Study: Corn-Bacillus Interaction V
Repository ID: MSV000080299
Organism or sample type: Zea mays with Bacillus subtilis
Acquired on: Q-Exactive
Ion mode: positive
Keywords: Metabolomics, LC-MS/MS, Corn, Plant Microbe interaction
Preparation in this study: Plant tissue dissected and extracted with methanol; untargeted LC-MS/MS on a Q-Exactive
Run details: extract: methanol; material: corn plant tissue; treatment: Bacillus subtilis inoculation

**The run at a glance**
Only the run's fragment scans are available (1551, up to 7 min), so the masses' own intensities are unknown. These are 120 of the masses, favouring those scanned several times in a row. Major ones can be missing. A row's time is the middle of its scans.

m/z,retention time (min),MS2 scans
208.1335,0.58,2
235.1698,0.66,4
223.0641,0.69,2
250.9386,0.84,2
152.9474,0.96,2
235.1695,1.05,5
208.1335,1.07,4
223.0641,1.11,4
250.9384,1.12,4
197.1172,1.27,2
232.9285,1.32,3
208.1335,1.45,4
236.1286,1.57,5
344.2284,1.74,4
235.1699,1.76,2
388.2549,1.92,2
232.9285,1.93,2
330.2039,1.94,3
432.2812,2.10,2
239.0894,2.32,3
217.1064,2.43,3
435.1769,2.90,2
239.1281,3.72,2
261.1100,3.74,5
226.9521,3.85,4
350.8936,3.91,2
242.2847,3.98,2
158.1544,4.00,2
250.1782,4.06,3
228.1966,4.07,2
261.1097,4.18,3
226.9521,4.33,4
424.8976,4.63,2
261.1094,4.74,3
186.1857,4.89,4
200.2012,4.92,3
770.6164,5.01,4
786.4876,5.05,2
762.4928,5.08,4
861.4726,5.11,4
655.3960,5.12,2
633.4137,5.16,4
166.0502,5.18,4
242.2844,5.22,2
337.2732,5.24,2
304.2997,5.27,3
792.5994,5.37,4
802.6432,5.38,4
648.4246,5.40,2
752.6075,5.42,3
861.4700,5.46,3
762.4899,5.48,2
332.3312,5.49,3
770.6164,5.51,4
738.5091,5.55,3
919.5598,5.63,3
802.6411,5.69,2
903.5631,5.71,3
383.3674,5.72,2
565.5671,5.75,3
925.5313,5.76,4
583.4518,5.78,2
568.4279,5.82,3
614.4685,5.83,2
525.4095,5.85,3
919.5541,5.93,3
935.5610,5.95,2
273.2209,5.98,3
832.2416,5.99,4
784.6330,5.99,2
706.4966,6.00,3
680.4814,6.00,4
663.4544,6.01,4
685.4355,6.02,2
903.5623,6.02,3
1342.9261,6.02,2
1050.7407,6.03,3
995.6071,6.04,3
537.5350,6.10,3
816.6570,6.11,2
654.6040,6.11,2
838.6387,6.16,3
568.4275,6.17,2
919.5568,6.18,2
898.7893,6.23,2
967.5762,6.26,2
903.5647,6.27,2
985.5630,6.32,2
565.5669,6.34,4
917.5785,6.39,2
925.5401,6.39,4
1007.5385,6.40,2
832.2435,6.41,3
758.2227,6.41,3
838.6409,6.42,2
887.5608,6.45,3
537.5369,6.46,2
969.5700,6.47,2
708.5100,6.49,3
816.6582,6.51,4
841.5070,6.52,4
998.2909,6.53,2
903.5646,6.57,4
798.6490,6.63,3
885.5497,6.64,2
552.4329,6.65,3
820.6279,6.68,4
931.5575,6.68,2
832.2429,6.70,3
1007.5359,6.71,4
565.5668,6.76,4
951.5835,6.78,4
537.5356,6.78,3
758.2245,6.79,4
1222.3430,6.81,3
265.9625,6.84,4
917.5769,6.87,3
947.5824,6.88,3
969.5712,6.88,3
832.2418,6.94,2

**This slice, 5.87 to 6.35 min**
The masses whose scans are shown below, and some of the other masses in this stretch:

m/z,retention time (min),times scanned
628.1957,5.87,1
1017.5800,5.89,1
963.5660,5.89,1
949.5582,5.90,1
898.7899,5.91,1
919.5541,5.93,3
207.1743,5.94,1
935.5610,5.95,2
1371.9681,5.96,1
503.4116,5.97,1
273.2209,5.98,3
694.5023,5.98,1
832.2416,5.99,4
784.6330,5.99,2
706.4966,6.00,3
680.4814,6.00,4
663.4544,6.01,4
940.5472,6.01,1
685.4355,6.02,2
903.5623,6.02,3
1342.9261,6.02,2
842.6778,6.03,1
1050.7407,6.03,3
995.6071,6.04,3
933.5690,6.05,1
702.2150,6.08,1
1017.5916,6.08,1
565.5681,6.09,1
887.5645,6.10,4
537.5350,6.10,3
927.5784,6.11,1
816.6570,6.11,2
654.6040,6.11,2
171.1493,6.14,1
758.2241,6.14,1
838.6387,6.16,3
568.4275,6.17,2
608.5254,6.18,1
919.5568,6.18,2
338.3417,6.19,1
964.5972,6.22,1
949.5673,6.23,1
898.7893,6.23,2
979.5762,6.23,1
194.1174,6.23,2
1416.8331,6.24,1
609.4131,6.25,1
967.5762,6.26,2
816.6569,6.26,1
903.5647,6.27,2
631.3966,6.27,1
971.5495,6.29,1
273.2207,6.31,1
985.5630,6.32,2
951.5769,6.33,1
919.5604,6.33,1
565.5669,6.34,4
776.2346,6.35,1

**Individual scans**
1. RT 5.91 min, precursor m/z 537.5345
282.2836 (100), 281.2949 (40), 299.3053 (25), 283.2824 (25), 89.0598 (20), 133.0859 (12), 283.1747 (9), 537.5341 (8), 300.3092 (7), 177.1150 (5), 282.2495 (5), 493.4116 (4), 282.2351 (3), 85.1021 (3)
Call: Best ion formula, uncertain: C34H69N2O2+. A better scan would help confirm this. Much of the strong signal is not assigned to this ion.

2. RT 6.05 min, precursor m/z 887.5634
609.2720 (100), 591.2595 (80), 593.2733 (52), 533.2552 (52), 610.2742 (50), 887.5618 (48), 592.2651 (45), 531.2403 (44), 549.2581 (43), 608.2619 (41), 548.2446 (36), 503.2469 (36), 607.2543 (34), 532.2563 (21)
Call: Likely formula C55H74N4O6 ([M+H]+, ion C55H75N4O6+). Confidence 0.87. Class: Tetrapyrroles and derivatives.
Annotated peaks:
- 503.2469 = C32H31N4O2+
- 531.2403 = C33H31N4O3+
- 532.2563 = C31H36N2O6+•
- 533.2552 = C33H33N4O3+
- 548.2446 = C35H34NO5+
- 591.2595 = C35H35N4O5+
- 593.2733 = C35H37N4O5+
- 607.2543 = C35H35N4O6+
- 608.2619 = C35H36N4O6+•
- 609.2720 = C35H37N4O6+
- 887.5618 = C55H75N4O6+ precursor

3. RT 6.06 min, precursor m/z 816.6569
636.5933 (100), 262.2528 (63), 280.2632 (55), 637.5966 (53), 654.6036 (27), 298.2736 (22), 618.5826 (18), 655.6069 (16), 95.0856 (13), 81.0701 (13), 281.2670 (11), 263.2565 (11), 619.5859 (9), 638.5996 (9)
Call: Likely formula C46H89NO10 ([M+H]+, ion C46H90NO10+). Confidence 0.85.
Annotated peaks:
- 81.0701 = C6H9+
- 95.0856 = C7H11+
- 262.2528 = C18H32N+
- 280.2632 = C18H34NO+
- 298.2736 = C18H36NO2+
- 618.5826 = C40H76NO3+
- 619.5859 = C44H75O+
- 636.5933 = C40H78NO4+
- 637.5966 = C44H77O2+
- 654.6036 = C40H80NO5+
- 655.6069 = C44H79O3+

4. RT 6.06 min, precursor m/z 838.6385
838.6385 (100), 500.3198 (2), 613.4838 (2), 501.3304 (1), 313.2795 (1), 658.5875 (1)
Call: Elutes with scan 3, and the two masses fit one molecule, C46H89NO10, as [M+H]+ there and [M+Na]+ here. Probably HexCer 40:1;O4, C46H89NO10, as [M+Na]+. This ion alone may not settle the call. Confidence 0.79.

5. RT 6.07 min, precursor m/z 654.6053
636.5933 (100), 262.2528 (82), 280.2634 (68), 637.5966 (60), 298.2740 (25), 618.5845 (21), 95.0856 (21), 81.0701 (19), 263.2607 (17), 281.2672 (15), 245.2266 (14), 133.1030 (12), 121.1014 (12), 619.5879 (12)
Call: Ion formula C40H80NO5+; adduct and structure open. Confidence 1.00. Class: Sphingolipids.
Annotated peaks:
- 81.0701 = C6H9+
- 95.0856 = C7H11+
- 121.1014 = C9H13+
- 245.2266 = C18H29+
- 262.2528 = C18H32N+
- 280.2634 = C18H34NO+
- 298.2740 = C18H36NO2+
- 618.5845 = C40H76NO3+ loss of 2 H2O
- 636.5933 = C40H78NO4+ loss of H2O

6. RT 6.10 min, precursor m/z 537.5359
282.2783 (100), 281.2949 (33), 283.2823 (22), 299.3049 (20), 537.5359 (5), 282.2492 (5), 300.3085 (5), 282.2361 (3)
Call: [M+H]+ of C34H68N2O2; a weak lead is N-[2-(hexadecanoylamino)ethyl]hexadecanamide, CCCCCCCCCCCCCCCC(=O)NCCNC(=O)CCCCCCCCCCCCCCC or something close to it. Confidence 0.68. Class: Fatty Acyls.
Annotated peaks:
- 281.2949 = C18H37N2+
- 282.2783 = C18H36NO+
- 299.3049 = C18H39N2O+
- 537.5359 = C34H69N2O2+ precursor

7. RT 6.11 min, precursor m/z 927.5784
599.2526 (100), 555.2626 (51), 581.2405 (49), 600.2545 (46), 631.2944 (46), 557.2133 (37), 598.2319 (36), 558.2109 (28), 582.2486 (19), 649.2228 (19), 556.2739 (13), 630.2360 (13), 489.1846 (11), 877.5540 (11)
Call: Not annotated.

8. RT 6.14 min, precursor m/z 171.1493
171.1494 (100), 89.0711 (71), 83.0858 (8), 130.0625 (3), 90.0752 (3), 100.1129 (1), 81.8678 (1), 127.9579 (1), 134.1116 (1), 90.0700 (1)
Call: Likely formula C9H18N2O ([M+H]+, ion C9H19N2O+). Confidence 0.92.
Possible structures for C9H18N2O [M+H]+ (probability):
- 2-amino-N-cyclohexylpropanamide, CC(N)C(=O)NC1CCCCC1 0.08
- 2-(methylamino)-N-(1-methylcyclopentyl)acetamide, CNCC(=O)NC1(C)CCCC1 0.04
- 1-Cyclohexyl-3-ethylurea, CCNC(=O)NC1CCCCC1 0.04
- not listed 0.84
Annotated peaks:
- 83.0858 = C6H11+ loss of C3H8N2O
- 89.0711 = C3H9N2O+ loss of C6H10
- 171.1494 = C9H19N2O+ precursor

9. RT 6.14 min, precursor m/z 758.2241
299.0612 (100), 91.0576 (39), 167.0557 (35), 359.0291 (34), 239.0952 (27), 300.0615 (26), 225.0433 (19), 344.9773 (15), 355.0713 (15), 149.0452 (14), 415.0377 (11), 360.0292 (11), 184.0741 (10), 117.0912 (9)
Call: Likely siloxane background ion. Confidence 0.95.

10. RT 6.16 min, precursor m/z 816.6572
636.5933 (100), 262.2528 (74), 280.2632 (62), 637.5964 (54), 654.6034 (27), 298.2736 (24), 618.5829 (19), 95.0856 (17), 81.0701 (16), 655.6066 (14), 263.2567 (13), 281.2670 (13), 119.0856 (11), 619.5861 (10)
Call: Elutes with scan 4, and the two masses fit one molecule, C46H89NO10, as [M+Na]+ there and [M+H]+ here. That would make the ion C46H90NO10+.
Annotated peaks:
- 81.0701 = C6H9+
- 95.0856 = C7H11+
- 119.0856 = C9H11+
- 262.2528 = C18H32N+
- 280.2632 = C18H34NO+
- 298.2736 = C18H36NO2+
- 618.5829 = C40H76NO3+
- 636.5933 = C40H78NO4+
- 637.5964 = C44H77O2+
- 654.6034 = C40H80NO5+
- 655.6066 = C44H79O3+

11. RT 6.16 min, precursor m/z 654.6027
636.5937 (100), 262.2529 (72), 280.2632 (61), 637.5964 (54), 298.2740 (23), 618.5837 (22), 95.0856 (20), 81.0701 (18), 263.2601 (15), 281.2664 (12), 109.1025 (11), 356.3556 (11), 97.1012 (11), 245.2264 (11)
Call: Ion formula C40H80NO5+; adduct and structure open. Confidence 0.99. Class: Sphingolipids.
Annotated peaks:
- 81.0701 = C6H9+
- 95.0856 = C7H11+
- 97.1012 = C7H13+
- 245.2264 = C18H29+
- 262.2529 = C18H32N+
- 280.2632 = C18H34NO+
- 298.2740 = C18H36NO2+
- 618.5837 = C40H76NO3+ loss of 2 H2O
- 636.5937 = C40H78NO4+ loss of H2O

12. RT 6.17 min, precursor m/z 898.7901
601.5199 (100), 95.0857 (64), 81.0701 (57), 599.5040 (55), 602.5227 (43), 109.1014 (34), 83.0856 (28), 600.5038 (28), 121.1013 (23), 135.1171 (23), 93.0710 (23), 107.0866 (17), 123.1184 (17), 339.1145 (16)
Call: [M+NH4]+ of TG 54:5, C57H100O6 (rule-based lipid annotation). Sum composition; the individual chains are not resolved.
Annotated peaks:
- 81.0701 = C6H9+
- 83.0856 = C6H11+
- 93.0710 = C7H9+
- 95.0857 = C7H11+
- 107.0866 = C8H11+
- 109.1014 = C8H13+
- 121.1013 = C9H13+
- 135.1171 = C10H15+
- 599.5040 = C39H67O4+
- 601.5199 = C39H69O4+

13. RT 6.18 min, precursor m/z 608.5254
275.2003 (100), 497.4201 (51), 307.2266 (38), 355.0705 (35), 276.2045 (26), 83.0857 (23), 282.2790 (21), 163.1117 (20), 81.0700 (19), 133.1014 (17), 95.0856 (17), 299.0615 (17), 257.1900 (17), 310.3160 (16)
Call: Best ion formula, uncertain: C37H70NO5+. Confidence 0.78.
Annotated peaks:
- 81.0700 = C6H9+
- 83.0857 = C6H11+
- 95.0856 = C7H11+
- 133.1014 = C10H13+
- 163.1117 = C11H15O+
- 257.1900 = C18H25O+
- 275.2003 = C18H27O2+
- 282.2790 = C18H36NO+
- 307.2266 = C19H31O3+
- 497.4201 = C30H57O5+

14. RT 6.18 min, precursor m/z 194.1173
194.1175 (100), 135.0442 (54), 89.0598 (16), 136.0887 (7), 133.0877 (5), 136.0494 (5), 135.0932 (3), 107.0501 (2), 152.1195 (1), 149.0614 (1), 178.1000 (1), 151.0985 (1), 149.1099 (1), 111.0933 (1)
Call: Ion formula C11H16NO2+; adduct and structure open. Confidence 1.00.
Possible structures for C11H16NO2 [M]+ (probability):
- (4-carboxyphenyl)methyl-trimethylazanium, C[N+](C)(C)Cc1ccc(C(=O)O)cc1 0.41
- not listed 0.59
Annotated peaks:
- 135.0442 = C8H7O2+ loss of C3H9N
- 136.0887 = C9H12O+•
- 194.1175 = C11H16NO2+ precursor

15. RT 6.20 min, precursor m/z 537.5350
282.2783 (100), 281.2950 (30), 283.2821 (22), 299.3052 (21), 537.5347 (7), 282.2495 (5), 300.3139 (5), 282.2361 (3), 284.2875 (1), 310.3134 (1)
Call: [M+H]+ of C34H68N2O2; a weak lead is N-[2-(hexadecanoylamino)ethyl]hexadecanamide, CCCCCCCCCCCCCCCC(=O)NCCNC(=O)CCCCCCCCCCCCCCC or something close to it. Confidence 0.68. Class: Fatty Acyls.
Annotated peaks:
- 281.2950 = C18H37N2+
- 282.2783 = C18H36NO+
- 299.3052 = C18H39N2O+
- 537.5347 = C34H69N2O2+ precursor

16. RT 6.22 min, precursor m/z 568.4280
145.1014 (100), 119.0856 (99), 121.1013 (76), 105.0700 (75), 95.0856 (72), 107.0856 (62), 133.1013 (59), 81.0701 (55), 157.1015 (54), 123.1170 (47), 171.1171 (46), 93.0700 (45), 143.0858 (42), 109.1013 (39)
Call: By mass alone: 171.1171 C13H15+, 157.1015 C12H13+, 145.1014 C11H13+, 143.0858 C11H11+, 133.1013 C10H13+, 123.1170 C9H15+, 121.1013 C9H13+, 119.0856 C9H11+, 109.1013 C8H13+, 107.0856 C8H11+, 105.0700 C8H9+, 95.0856 C7H11+, 93.0700 C7H9+, 81.0701 C6H9+. Tentative formulas, best first: C36H59NO2P+ 0.10.

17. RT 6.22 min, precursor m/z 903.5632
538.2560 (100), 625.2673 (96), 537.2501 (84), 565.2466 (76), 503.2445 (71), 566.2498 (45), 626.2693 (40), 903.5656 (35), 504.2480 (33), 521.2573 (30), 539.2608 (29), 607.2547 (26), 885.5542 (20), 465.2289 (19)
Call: Best ion formula, uncertain: C55H75N4O7+. A better scan would help confirm this. Confidence 0.70.
Annotated peaks:
- 537.2501 = C32H33N4O4+
- 538.2560 = C29H36N3O7+
- 565.2466 = C33H33N4O5+
- 566.2498 = C33H34N4O5+•
- 607.2547 = C35H35N4O6+
- 625.2673 = C35H37N4O7+
- 885.5542 = C55H73N4O6+ loss of H2O
- 903.5656 = C55H75N4O7+ precursor

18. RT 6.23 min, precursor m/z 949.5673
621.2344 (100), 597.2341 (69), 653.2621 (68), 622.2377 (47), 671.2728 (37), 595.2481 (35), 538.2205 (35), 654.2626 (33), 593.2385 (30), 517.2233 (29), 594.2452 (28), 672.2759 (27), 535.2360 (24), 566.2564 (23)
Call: Not annotated.

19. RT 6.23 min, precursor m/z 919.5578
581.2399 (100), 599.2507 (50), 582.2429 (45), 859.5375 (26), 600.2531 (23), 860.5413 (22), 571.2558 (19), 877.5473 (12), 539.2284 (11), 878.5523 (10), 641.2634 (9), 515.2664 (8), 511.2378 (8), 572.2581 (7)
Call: Best ion formula, uncertain: C55H75N4O8+. A better scan would help confirm this. Confidence 0.67.
Annotated peaks:
- 539.2284 = C31H31N4O5+
- 571.2558 = C32H35N4O6+
- 581.2399 = C33H33N4O6+
- 599.2507 = C33H35N4O7+
- 641.2634 = C35H37N4O8+
- 859.5375 = C53H71N4O6+ loss of C2H4O2
- 860.5413 = C53H72N4O6+•
- 877.5473 = C53H73N4O7+ loss of C2H2O

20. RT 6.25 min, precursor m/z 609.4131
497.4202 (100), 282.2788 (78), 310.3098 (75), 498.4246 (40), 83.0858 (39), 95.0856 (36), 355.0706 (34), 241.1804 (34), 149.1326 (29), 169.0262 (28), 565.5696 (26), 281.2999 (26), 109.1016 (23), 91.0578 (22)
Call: By mass alone: 149.1326 C11H17+, 109.1016 C8H13+, 95.0856 C7H11+, 83.0858 C6H11+.

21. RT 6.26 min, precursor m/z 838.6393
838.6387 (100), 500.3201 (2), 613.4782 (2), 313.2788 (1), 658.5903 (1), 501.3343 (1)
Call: This mass peaks at the same time as that of scan 3, and together they fit one molecule, C46H89NO10, as [M+H]+ there and [M+Na]+ here. Probably HexCer 40:1;O4, C46H89NO10, as [M+Na]+. This ion alone may not settle the call. Confidence 0.76.
Annotated peaks:
- 313.2788 = C22H35N+•
- 838.6387 = C46H89NNaO10+ precursor

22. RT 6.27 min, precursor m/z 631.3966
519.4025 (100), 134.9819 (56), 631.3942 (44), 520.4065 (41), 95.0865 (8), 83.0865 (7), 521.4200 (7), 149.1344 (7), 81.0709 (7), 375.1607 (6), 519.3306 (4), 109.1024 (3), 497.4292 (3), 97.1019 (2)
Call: Best ion formula, uncertain: C31H61NaO9P+. Confidence 0.50.
Annotated peaks:
- 81.0709 = C6H9+
- 83.0865 = C6H11+
- 95.0865 = C7H11+
- 134.9819 = CH5NaO4P+
- 519.4025 = C30H56NaO5+
- 521.4200 = C30H58NaO5+
- 631.3942 = C31H61NaO9P+ precursor

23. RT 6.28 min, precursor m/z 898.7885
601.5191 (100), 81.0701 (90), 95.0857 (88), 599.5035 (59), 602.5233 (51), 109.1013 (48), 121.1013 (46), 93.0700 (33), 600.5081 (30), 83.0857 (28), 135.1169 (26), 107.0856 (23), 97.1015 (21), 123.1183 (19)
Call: triacylglycerol; TG 54:5; C57H100O6; [M+NH4]+. Sum composition; the individual chains are not resolved.
Annotated peaks:
- 81.0701 = C6H9+
- 83.0857 = C6H11+
- 93.0700 = C7H9+
- 95.0857 = C7H11+
- 97.1015 = C7H13+
- 107.0856 = C8H11+
- 109.1013 = C8H13+
- 121.1013 = C9H13+
- 135.1169 = C10H15+
- 599.5035 = C39H67O4+
- 601.5191 = C39H69O4+

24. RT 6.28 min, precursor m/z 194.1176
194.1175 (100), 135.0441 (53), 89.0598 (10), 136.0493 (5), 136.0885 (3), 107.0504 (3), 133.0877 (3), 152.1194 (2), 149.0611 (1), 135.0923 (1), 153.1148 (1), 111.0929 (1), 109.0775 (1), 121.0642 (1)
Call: Ion formula C11H16NO2+; adduct and structure open. Confidence 0.99.
Annotated peaks:
- 135.0441 = C8H7O2+ loss of C3H9N
- 194.1175 = C11H16NO2+ precursor

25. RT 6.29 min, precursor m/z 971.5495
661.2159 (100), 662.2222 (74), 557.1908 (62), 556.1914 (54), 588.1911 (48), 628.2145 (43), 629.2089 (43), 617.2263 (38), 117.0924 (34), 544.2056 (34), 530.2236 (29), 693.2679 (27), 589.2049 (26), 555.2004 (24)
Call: Best ion formula, uncertain: C56H76N4NaO9+. This ion alone may not settle the call. Confidence 0.63.
Annotated peaks:
- 556.1914 = C28H29N4NaO7+•
- 588.1911 = C33H29N2NaO7+•
- 589.2049 = C32H30N4NaO6+
- 661.2159 = C36H34N2NaO9+
- 662.2222 = C36H35N2NaO9+•

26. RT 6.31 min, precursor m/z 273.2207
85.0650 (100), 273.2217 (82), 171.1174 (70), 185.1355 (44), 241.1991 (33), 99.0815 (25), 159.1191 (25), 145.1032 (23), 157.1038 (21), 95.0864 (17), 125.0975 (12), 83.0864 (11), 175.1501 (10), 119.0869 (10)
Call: By mass alone: 171.1174 C13H15+, 99.0815 C6H11O+, 95.0864 C7H11+, 83.0864 C6H11+.

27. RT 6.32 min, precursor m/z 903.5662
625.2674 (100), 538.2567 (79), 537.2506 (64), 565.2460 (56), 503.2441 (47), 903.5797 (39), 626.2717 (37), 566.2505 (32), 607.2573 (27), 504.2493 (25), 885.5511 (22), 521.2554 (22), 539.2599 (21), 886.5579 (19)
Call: Best ion formula, uncertain: C55H75N4O7+. A better scan would help confirm this. Confidence 0.71.
Annotated peaks:
- 504.2493 = C29H34N3O5+
- 537.2506 = C32H33N4O4+
- 565.2460 = C33H33N4O5+
- 566.2505 = C33H34N4O5+•
- 607.2573 = C35H35N4O6+
- 625.2674 = C35H37N4O7+
- 885.5511 = C55H73N4O6+ loss of H2O
- 886.5579 = C55H74N4O6+•

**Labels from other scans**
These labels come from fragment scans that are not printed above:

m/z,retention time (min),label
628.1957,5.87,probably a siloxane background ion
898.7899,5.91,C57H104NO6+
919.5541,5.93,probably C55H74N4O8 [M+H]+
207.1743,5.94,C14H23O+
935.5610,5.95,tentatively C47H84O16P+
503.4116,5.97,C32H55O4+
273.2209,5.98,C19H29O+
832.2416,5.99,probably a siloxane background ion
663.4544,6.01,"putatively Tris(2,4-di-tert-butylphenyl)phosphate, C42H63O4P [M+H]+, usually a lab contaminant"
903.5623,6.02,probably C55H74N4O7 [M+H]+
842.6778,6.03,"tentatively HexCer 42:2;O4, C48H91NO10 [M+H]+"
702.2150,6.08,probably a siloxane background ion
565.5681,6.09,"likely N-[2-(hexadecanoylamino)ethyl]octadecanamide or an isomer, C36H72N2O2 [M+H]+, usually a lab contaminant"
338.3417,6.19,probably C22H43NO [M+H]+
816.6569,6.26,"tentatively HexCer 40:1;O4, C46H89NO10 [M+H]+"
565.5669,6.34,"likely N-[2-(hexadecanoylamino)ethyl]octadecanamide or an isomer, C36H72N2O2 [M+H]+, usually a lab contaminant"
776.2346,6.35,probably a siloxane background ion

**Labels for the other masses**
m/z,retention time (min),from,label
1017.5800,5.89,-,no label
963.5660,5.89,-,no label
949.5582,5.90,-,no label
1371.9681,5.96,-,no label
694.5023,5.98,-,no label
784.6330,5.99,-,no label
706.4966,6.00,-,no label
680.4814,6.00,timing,"probably [M+NH4]+ of the molecule that gives 663.4544 (putatively Tris(2,4-di-tert-butylphenyl)phosphate), usually a lab contaminant"
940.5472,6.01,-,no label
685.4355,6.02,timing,"probably [M+Na]+ of the molecule that gives 663.4544 (putatively Tris(2,4-di-tert-butylphenyl)phosphate), usually a lab contaminant"
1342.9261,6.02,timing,"probably [2M+NH4]+ of the molecule that gives 663.4544 (putatively Tris(2,4-di-tert-butylphenyl)phosphate), usually a lab contaminant"
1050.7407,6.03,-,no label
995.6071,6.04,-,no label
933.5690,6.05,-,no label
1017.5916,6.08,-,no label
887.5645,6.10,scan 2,probably C55H74N4O6 [M+H]+
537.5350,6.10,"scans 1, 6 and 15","tentatively N-[2-(hexadecanoylamino)ethyl]hexadecanamide or an isomer, C34H68N2O2 [M+H]+, usually a lab contaminant"
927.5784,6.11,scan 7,no label
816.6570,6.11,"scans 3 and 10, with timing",probably [M+H]+ of the molecule that gives 838.6387 (likely HexCer 40:1;O4)
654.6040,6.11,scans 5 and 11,C40H80NO5+
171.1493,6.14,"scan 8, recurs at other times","probably C9H18N2O [M+H]+ (perhaps background, or a peak's tail)"
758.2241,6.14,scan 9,probably a siloxane background ion
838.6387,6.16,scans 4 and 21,"likely HexCer 40:1;O4, C46H89NO10 [M+Na]+"
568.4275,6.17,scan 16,no label
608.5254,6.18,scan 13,tentatively C37H70NO5+
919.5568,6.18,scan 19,tentatively C55H75N4O8+
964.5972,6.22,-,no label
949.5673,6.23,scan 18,no label
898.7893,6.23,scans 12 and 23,"TG 54:5, C57H100O6 [M+NH4]+"
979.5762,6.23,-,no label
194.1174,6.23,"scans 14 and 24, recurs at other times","C11H16NO2+ (perhaps background, or a peak's tail)"
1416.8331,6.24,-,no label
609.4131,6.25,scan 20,no label
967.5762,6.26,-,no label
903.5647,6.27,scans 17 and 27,tentatively C55H75N4O7+
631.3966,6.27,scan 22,tentatively C31H61NaO9P+
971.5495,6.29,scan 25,tentatively C56H76N4NaO9+
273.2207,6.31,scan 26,no label
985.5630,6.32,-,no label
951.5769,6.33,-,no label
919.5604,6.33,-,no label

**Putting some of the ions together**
- At 6.01 min, 4 masses probably come from one molecule, putatively Tris(2,4-di-tert-butylphenyl)phosphate (C42H63O4P), usually a lab contaminant: 663.4544 [M+H]+, 685.4355 [M+Na]+, 680.4814 [M+NH4]+ and 1342.9261 [2M+NH4]+.
- At 6.16 min, 2 masses probably come from one molecule, likely HexCer 40:1;O4 (C46H89NO10): 838.6387 [M+Na]+ and 816.6570 [M+H]+.